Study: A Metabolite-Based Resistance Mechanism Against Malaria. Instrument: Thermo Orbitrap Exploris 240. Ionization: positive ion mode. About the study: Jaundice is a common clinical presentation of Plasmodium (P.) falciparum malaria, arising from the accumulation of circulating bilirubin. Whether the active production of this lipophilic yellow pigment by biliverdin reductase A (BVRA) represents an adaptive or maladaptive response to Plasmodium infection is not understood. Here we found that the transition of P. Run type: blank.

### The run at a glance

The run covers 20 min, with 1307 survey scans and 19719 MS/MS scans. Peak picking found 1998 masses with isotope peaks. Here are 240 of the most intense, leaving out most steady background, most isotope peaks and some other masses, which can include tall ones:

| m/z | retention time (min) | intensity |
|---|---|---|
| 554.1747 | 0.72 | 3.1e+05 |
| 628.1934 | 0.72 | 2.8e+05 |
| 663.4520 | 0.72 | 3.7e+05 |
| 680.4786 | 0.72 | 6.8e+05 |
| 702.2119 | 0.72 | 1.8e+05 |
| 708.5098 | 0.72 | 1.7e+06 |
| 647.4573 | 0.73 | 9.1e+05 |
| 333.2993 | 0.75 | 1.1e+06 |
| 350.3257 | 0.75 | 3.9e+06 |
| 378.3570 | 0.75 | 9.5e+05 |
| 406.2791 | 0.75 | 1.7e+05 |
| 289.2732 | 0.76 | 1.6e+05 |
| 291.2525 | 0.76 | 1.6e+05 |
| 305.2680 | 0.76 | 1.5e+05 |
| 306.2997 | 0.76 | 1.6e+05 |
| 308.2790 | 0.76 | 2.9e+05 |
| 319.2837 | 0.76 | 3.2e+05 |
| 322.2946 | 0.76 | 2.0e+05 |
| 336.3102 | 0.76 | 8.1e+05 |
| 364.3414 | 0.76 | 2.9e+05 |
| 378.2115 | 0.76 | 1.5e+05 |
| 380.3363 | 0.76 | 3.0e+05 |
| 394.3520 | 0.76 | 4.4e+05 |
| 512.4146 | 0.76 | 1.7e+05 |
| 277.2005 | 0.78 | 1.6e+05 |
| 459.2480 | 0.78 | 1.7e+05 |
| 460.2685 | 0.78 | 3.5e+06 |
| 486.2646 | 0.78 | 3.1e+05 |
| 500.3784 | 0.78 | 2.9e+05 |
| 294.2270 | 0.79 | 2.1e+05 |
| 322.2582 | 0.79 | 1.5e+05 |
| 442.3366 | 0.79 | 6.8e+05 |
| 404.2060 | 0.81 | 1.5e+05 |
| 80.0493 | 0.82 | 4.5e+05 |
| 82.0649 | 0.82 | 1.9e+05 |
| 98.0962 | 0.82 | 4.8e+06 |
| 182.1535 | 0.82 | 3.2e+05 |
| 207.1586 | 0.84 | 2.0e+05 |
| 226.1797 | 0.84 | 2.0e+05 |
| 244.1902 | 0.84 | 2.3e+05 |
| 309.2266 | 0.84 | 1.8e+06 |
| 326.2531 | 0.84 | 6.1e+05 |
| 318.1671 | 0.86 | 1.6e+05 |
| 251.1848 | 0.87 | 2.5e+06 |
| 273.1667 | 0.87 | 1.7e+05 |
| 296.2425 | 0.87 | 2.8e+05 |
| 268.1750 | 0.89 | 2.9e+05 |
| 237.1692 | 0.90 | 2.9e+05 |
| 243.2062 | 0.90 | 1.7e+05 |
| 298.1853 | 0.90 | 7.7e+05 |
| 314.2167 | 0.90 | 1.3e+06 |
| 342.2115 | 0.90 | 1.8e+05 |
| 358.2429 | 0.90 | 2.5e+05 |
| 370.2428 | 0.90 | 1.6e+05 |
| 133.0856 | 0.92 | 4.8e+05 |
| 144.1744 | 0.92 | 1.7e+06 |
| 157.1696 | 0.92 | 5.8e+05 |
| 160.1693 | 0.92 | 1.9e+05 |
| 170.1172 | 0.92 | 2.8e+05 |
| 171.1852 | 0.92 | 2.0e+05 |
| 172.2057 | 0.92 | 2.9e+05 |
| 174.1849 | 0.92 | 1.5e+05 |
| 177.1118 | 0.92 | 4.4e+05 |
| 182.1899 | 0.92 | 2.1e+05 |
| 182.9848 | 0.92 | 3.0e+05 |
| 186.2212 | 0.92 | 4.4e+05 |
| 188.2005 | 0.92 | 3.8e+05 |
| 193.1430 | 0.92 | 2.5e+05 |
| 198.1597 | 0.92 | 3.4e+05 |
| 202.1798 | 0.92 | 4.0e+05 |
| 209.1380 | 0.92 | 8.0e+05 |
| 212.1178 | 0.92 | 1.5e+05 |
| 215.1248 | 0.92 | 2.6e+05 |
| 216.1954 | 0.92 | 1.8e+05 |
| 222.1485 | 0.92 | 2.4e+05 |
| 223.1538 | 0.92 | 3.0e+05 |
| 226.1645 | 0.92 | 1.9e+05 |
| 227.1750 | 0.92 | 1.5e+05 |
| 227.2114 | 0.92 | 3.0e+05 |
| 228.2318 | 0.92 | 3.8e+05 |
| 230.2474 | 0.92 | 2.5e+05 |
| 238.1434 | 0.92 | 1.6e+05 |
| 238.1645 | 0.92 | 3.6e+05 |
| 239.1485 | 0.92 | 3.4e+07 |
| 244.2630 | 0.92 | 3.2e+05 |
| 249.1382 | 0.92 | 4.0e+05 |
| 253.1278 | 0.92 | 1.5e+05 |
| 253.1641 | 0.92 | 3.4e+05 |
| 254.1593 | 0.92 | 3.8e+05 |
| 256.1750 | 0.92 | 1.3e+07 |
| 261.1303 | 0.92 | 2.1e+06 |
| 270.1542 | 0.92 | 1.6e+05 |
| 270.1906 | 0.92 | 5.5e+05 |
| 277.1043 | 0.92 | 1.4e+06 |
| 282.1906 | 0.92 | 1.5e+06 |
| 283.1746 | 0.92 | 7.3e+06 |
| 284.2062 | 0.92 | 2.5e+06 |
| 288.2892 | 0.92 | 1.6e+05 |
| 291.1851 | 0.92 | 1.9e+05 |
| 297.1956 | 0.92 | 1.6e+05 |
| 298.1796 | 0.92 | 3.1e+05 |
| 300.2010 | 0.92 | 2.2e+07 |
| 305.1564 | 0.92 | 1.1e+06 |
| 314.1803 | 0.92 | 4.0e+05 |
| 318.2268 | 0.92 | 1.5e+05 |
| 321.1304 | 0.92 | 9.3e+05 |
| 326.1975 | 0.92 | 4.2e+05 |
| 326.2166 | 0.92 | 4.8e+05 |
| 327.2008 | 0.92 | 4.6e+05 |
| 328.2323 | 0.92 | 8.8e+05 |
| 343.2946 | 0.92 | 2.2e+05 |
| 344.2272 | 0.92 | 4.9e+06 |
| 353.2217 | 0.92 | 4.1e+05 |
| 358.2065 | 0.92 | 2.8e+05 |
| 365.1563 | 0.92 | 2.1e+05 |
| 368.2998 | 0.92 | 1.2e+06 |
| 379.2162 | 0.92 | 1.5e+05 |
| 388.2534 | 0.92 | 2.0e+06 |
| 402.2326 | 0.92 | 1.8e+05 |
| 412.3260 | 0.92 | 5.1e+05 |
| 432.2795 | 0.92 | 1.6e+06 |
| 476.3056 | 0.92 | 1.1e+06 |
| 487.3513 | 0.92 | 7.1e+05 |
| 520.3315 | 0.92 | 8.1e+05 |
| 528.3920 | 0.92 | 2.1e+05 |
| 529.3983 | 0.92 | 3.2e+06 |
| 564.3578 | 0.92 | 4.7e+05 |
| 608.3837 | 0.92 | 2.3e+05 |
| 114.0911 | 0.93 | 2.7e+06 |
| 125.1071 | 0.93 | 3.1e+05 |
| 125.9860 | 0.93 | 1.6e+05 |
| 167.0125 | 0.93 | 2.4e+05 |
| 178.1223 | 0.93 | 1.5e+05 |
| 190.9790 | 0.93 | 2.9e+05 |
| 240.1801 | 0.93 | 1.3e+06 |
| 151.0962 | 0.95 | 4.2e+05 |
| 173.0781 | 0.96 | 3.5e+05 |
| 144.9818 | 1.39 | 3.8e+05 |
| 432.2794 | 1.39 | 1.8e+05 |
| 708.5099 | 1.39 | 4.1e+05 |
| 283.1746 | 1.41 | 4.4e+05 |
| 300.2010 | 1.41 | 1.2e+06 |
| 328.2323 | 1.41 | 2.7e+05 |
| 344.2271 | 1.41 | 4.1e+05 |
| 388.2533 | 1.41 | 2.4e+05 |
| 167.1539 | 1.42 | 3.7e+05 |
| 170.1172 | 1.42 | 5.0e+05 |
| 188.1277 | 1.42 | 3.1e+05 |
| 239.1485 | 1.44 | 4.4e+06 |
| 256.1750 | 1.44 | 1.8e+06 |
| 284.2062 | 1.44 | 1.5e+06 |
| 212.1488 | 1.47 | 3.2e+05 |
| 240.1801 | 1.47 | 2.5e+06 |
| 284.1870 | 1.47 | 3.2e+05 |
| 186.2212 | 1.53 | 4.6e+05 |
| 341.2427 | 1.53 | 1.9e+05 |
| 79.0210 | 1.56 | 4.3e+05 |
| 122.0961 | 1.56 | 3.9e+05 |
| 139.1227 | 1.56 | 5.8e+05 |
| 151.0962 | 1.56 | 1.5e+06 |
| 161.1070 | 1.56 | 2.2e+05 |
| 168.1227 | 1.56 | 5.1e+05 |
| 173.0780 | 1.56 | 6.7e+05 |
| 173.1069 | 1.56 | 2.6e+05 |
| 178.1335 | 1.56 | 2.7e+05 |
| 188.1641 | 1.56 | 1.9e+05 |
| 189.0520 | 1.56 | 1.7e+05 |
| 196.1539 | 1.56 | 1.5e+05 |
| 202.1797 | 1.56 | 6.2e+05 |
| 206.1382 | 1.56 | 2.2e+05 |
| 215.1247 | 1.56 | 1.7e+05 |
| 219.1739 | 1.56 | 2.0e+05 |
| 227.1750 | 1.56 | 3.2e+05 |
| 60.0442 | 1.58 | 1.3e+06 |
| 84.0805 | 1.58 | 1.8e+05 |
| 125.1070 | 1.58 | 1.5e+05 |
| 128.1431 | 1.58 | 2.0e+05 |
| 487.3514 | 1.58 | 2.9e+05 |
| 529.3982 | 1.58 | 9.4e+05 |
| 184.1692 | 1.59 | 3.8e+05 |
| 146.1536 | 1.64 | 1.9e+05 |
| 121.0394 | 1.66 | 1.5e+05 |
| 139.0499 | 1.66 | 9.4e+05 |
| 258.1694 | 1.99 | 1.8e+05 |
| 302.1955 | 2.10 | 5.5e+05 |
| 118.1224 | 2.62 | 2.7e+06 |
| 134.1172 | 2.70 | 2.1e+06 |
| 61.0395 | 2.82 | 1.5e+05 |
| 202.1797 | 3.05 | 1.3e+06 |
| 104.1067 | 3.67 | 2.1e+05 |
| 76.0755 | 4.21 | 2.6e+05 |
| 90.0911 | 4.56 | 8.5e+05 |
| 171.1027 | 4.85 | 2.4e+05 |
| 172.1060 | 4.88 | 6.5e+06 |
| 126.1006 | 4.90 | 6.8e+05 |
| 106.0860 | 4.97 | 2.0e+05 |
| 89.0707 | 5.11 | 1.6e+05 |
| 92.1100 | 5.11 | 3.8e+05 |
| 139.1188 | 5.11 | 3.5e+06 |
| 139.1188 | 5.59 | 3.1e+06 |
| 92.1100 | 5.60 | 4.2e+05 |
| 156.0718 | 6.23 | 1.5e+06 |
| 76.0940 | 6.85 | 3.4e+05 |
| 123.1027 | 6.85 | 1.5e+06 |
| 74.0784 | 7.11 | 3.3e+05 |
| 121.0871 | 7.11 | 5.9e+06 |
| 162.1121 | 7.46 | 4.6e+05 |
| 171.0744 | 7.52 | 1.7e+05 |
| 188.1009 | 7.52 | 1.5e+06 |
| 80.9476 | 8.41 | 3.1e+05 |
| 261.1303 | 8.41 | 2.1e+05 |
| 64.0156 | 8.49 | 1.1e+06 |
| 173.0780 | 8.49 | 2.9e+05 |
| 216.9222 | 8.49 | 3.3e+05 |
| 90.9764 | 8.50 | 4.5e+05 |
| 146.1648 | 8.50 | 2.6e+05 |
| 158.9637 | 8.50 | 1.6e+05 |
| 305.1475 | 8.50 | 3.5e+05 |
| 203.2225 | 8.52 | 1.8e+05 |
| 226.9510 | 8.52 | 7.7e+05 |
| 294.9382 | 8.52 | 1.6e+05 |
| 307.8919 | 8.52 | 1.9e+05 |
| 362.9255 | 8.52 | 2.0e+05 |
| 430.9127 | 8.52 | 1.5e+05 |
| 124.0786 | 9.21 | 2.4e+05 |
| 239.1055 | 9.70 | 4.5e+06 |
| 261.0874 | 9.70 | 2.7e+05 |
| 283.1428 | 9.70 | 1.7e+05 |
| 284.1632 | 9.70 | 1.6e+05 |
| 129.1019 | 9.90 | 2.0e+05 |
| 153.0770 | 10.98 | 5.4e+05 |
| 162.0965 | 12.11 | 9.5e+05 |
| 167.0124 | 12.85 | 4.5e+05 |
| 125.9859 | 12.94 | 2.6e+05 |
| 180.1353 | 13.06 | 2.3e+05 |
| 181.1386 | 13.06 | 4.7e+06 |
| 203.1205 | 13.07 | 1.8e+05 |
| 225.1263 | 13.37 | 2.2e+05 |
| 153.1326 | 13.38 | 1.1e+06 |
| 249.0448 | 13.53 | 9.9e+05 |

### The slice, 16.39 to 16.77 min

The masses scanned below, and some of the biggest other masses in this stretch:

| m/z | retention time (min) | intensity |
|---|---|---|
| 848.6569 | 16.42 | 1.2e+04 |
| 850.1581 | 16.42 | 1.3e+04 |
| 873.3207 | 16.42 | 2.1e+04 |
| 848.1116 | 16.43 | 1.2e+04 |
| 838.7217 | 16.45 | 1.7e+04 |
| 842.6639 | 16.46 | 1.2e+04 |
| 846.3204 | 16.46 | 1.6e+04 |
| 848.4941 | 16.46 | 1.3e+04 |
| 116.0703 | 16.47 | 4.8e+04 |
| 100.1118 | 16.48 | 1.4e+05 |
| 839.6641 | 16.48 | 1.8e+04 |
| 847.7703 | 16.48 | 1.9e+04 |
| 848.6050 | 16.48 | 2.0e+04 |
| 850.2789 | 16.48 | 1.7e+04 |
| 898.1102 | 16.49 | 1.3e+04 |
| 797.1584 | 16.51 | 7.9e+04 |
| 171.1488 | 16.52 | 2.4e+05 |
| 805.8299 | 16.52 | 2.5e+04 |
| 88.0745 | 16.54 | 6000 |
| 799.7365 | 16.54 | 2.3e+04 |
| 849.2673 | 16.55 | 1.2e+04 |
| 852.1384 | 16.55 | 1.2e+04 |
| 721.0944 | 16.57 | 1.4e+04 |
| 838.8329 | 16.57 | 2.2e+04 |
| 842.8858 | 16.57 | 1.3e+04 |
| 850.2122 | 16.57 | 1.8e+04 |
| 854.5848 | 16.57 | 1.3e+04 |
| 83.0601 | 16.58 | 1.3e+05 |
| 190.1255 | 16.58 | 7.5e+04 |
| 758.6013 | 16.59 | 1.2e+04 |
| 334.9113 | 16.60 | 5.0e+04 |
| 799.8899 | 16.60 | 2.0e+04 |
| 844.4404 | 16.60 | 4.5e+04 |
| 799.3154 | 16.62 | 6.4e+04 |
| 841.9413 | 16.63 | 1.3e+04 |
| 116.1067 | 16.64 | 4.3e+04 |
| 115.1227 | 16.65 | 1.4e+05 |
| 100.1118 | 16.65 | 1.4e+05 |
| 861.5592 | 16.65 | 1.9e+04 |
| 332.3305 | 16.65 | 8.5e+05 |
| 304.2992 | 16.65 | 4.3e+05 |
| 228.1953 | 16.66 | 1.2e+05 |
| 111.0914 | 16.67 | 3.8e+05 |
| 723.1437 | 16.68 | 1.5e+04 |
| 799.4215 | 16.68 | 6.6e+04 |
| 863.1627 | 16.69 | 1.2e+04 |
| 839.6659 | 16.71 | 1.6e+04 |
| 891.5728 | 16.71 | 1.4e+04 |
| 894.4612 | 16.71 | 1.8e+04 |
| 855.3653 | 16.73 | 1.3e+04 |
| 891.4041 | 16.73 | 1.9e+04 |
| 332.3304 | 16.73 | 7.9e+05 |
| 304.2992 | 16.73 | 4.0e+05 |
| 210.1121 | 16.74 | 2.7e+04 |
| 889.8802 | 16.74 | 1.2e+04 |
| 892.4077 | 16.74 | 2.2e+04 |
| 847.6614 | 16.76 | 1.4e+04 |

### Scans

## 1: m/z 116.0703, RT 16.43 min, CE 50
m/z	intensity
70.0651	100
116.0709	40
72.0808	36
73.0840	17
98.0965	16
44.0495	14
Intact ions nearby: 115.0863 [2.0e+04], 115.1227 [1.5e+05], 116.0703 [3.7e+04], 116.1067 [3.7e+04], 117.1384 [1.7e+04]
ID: Best structure, with high confidence: Proline, O=C(O)C1CCCN1 (C5H9NO2, [M+H]+). Confidence 0.93. Class: Carboxylic acids and derivatives.
Possible structures for C5H9NO2 [M+H]+ (probability): Proline, O=C(O)C1CCCN1, p=0.93; something else, p=0.07

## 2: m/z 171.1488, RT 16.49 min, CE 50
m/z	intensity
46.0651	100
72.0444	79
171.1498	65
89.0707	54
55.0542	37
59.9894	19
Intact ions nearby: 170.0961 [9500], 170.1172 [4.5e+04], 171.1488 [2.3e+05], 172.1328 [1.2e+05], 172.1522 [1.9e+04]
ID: Fragment formulas: 72.0444 C3H6NO+, 46.0651 C2H8N+. Likely formula C9H18N2O ([M+H]+, ion C9H19N2O+). Confidence 0.99.
Possible structures for C9H18N2O [M+H]+ (probability): 3-Cyclohexyl-1,1-dimethylurea, CN(C)C(=O)NC1CCCCC1, p=0.31; something else, p=0.69

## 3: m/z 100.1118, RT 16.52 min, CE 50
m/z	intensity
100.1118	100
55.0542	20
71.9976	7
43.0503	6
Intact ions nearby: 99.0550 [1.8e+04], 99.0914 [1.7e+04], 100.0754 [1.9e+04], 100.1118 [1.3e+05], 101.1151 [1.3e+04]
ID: The ion is C6H14N+. Confidence 0.94.

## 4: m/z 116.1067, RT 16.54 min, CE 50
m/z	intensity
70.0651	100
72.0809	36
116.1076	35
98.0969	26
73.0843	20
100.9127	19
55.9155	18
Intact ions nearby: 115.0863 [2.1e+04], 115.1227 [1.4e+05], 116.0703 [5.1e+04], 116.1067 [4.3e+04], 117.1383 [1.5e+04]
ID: Assigned ions: 98.0969 C6H12N+, 72.0809 C4H10N+, 70.0651 C4H8N+. The ion is C6H14NO+. Confidence 1.00.

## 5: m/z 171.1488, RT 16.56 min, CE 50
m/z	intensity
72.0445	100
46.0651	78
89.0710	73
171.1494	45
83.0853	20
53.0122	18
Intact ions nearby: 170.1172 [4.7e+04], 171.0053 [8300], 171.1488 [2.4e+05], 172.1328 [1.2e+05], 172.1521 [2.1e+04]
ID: Fragment formulas: 89.0710 C3H9N2O+, 83.0853 C6H11+, 72.0445 C3H6NO+, 46.0651 C2H8N+. Best structure, with high confidence: 3-Cyclohexyl-1,1-dimethylurea, CN(C)C(=O)NC1CCCCC1 (C9H18N2O, [M+H]+). Confidence 0.91.
Possible structures for C9H18N2O [M+H]+ (probability): 3-Cyclohexyl-1,1-dimethylurea, CN(C)C(=O)NC1CCCCC1, p=0.91; something else, p=0.09

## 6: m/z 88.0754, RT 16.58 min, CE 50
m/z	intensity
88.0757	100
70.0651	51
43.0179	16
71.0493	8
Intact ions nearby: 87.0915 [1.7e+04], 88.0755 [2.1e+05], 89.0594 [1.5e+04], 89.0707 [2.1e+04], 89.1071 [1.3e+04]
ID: Fragment formulas: 71.0493 C4H7O+, 70.0651 C4H8N+, 43.0179 C2H3O+. Likely formula C4H9NO ([M+H]+, ion C4H10NO+). Confidence 0.95.
Possible structures for C4H9NO [M+H]+ (probability): 3-aminobutan-2-one, CC(=O)C(C)N, p=0.12; 4-iminobutan-2-ol, CC(O)CC=N, p=0.03; something else, p=0.85

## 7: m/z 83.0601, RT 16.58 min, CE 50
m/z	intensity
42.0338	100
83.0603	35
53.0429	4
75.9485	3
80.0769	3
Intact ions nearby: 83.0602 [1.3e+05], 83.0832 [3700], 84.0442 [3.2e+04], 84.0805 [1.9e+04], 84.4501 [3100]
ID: The ion is C4H7N2+. Confidence 0.99.

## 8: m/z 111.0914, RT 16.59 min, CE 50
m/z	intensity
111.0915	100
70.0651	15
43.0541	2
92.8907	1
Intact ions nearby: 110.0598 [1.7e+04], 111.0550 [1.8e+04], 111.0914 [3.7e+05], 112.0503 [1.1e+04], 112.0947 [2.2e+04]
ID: Fragment formulas: 70.0651 C4H8N+, 43.0541 C3H7+. The ion is C6H11N2+. Confidence 0.99.

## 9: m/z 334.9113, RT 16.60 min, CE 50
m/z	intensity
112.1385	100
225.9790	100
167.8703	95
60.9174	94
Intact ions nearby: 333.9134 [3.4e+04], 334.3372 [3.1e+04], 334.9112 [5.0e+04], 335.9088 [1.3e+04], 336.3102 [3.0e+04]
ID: Likely inorganic or metal-containing ion. Confidence 0.65.

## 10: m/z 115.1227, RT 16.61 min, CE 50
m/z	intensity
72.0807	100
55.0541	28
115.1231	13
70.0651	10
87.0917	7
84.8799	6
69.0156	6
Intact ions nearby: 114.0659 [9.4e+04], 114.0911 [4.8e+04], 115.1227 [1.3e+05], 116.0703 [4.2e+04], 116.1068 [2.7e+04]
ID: Assigned ions: 87.0917 C4H11N2+, 72.0807 C4H10N+, 70.0651 C4H8N+, 55.0541 C4H7+. Likely formula C6H14N2 ([M+H]+, ion C6H15N2+). Confidence 0.74.
Possible structures for C6H14N2 [M+H]+ (probability): 2,4,5-trimethylimidazolidine, CC1NC(C)C(C)N1, p=0.05; 2-methyl-1,3-diazepane, CC1NCCCCN1, p=0.04; N'-ethenylbutane-1,4-diamine, C=CNCCCCN, p=0.04; 2-(aziridin-1-yl)-2-methylpropan-1-amine, CC(C)(CN)N1CC1, p=0.03; something else, p=0.84

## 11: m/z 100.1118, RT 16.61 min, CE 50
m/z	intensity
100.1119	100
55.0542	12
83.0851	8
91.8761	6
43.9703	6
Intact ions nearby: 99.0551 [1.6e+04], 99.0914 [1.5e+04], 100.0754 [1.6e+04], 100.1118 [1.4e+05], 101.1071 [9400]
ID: Assigned ions: 83.0851 C6H11+, 55.0542 C4H7+. The ion is C6H14N+. Confidence 1.00.

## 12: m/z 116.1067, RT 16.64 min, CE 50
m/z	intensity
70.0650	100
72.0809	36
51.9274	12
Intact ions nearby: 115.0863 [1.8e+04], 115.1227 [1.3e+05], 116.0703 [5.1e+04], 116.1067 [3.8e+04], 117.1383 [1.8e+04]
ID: Peaks explained: 72.0809 C4H10N+, 70.0650 C4H8N+. The ion is C6H14NO+. Confidence 1.00.

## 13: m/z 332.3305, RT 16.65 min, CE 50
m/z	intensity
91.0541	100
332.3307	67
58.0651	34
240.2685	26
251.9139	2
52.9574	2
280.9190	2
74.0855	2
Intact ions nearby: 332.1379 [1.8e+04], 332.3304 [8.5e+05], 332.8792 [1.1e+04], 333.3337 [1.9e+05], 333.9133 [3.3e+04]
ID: Fragment formulas: 240.2685 C16H34N+, 91.0541 C7H7+, 58.0651 C3H8N+. The ion is C23H42N+. Confidence 1.00.

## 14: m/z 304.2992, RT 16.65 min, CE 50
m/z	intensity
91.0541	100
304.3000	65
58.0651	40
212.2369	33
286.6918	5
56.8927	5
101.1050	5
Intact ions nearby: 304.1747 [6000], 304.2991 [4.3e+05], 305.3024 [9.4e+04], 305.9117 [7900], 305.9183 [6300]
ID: Assigned product ions: 212.2369 C14H30N+, 91.0541 C7H7+, 58.0651 C3H8N+. [M]+ of C21H38N: Benzododecinium, CCCCCCCCCCCC[N+](C)(C)Cc1ccccc1, or an isomer much like it. Confidence 0.97.

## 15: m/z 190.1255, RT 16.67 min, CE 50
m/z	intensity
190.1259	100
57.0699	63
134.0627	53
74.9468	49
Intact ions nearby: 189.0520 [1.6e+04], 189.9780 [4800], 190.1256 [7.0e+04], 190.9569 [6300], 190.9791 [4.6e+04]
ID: Peaks explained: 134.0627 C5H12NOS+, 57.0699 C4H9+. The ion is C9H20NOS+. Confidence 0.91.

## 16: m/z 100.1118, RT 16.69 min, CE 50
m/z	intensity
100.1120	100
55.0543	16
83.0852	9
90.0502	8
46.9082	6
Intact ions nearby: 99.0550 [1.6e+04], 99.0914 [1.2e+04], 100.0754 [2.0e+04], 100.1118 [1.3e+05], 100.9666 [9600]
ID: Assigned product ions: 83.0852 C6H11+, 55.0543 C4H7+. The ion is C6H14N+. Confidence 1.00.

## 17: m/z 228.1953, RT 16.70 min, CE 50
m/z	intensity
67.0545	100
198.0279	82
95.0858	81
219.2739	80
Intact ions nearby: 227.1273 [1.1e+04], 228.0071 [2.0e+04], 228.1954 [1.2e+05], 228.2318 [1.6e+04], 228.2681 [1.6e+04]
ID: The ion is C13H26NO2+. Confidence 0.96.

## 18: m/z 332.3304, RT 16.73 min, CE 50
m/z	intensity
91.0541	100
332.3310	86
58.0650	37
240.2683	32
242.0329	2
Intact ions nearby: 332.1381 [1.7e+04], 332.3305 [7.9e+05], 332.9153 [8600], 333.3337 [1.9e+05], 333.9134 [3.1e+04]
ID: Fragments: 91.0541 C7H7+, 58.0650 C3H8N+. [M]+ of C23H42N: Benzyl-dimethyl-tetradecylammonium, CCCCCCCCCCCCCC[N+](C)(C)Cc1ccccc1, or an isomer much like it. Confidence 0.97.

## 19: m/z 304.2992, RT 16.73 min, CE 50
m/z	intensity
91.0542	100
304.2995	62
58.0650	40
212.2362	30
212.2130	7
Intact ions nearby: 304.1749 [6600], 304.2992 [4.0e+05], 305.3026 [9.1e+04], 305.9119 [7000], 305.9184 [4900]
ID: Assigned ions: 212.2362 C14H30N+, 91.0542 C7H7+, 58.0650 C3H8N+. [M]+ of C21H38N: Benzododecinium, CCCCCCCCCCCC[N+](C)(C)Cc1ccccc1, or an isomer much like it. Confidence 0.97. Class: Benzene and substituted derivatives.

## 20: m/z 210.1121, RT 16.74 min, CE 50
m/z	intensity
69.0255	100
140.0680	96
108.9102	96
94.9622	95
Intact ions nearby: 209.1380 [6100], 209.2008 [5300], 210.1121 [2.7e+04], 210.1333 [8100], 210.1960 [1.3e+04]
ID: Ion formula probably C11H16NO3+. Much of the strong signal is not assigned to this ion.

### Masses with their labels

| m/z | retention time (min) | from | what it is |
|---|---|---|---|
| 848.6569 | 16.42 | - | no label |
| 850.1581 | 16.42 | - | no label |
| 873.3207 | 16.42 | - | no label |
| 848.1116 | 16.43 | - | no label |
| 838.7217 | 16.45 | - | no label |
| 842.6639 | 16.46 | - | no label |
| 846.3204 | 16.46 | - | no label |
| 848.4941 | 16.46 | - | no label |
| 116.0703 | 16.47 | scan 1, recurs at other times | Proline, C5H9NO2 [M+H]+ (perhaps background, or a peak's tail) |
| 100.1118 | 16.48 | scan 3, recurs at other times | C6H14N+ (perhaps background, or a peak's tail) |
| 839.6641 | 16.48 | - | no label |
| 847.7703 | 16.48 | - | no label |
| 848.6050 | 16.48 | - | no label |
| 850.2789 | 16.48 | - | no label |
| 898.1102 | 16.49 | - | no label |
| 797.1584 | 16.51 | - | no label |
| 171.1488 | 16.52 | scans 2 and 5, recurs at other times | 3-Cyclohexyl-1,1-dimethylurea, C9H18N2O [M+H]+ (perhaps background, or a peak's tail) |
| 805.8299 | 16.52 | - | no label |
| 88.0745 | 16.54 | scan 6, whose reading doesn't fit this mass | no label |
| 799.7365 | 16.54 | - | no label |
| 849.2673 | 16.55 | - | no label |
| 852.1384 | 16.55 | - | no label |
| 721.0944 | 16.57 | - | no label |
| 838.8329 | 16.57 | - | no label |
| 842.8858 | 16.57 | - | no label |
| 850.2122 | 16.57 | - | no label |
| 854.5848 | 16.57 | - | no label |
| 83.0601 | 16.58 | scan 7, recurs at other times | C4H7N2+ (perhaps background, or a peak's tail) |
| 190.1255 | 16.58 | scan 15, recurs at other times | C9H20NOS+ (perhaps background, or a peak's tail) |
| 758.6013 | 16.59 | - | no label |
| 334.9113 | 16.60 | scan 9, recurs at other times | probably an inorganic or metal-containing ion (perhaps background, or a peak's tail) |
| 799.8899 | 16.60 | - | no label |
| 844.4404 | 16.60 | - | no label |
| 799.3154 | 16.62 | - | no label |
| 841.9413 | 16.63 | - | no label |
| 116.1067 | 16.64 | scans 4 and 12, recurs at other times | C6H14NO+ (perhaps background, or a peak's tail) |
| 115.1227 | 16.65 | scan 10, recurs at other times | probably C6H14N2 [M+H]+ (perhaps background, or a peak's tail) |
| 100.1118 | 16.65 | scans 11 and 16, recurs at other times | C6H14N+ (perhaps background, or a peak's tail) |
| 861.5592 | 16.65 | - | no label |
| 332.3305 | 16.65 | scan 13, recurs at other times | C23H42N+ (perhaps background, or a peak's tail) |
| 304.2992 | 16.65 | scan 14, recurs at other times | Benzododecinium or an isomer, C21H38N [M]+, usually a lab contaminant (perhaps background, or a peak's tail) |
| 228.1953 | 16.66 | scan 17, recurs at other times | C13H26NO2+ (perhaps background, or a peak's tail) |
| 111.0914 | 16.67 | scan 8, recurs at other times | C6H11N2+ (perhaps background, or a peak's tail) |
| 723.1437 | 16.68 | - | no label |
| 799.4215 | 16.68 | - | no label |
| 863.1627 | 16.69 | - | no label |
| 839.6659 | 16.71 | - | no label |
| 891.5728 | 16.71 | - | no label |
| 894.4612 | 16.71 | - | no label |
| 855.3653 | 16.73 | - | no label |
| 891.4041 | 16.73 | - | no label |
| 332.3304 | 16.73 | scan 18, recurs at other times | Benzyl-dimethyl-tetradecylammonium or an isomer, C23H42N [M]+, usually a lab contaminant (perhaps background, or a peak's tail) |
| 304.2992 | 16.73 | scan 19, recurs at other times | Benzododecinium or an isomer, C21H38N [M]+, usually a lab contaminant (perhaps background, or a peak's tail) |
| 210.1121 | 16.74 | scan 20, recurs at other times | tentatively C11H16NO3+ (the spectrum may be mixed) (perhaps background, or a peak's tail) |
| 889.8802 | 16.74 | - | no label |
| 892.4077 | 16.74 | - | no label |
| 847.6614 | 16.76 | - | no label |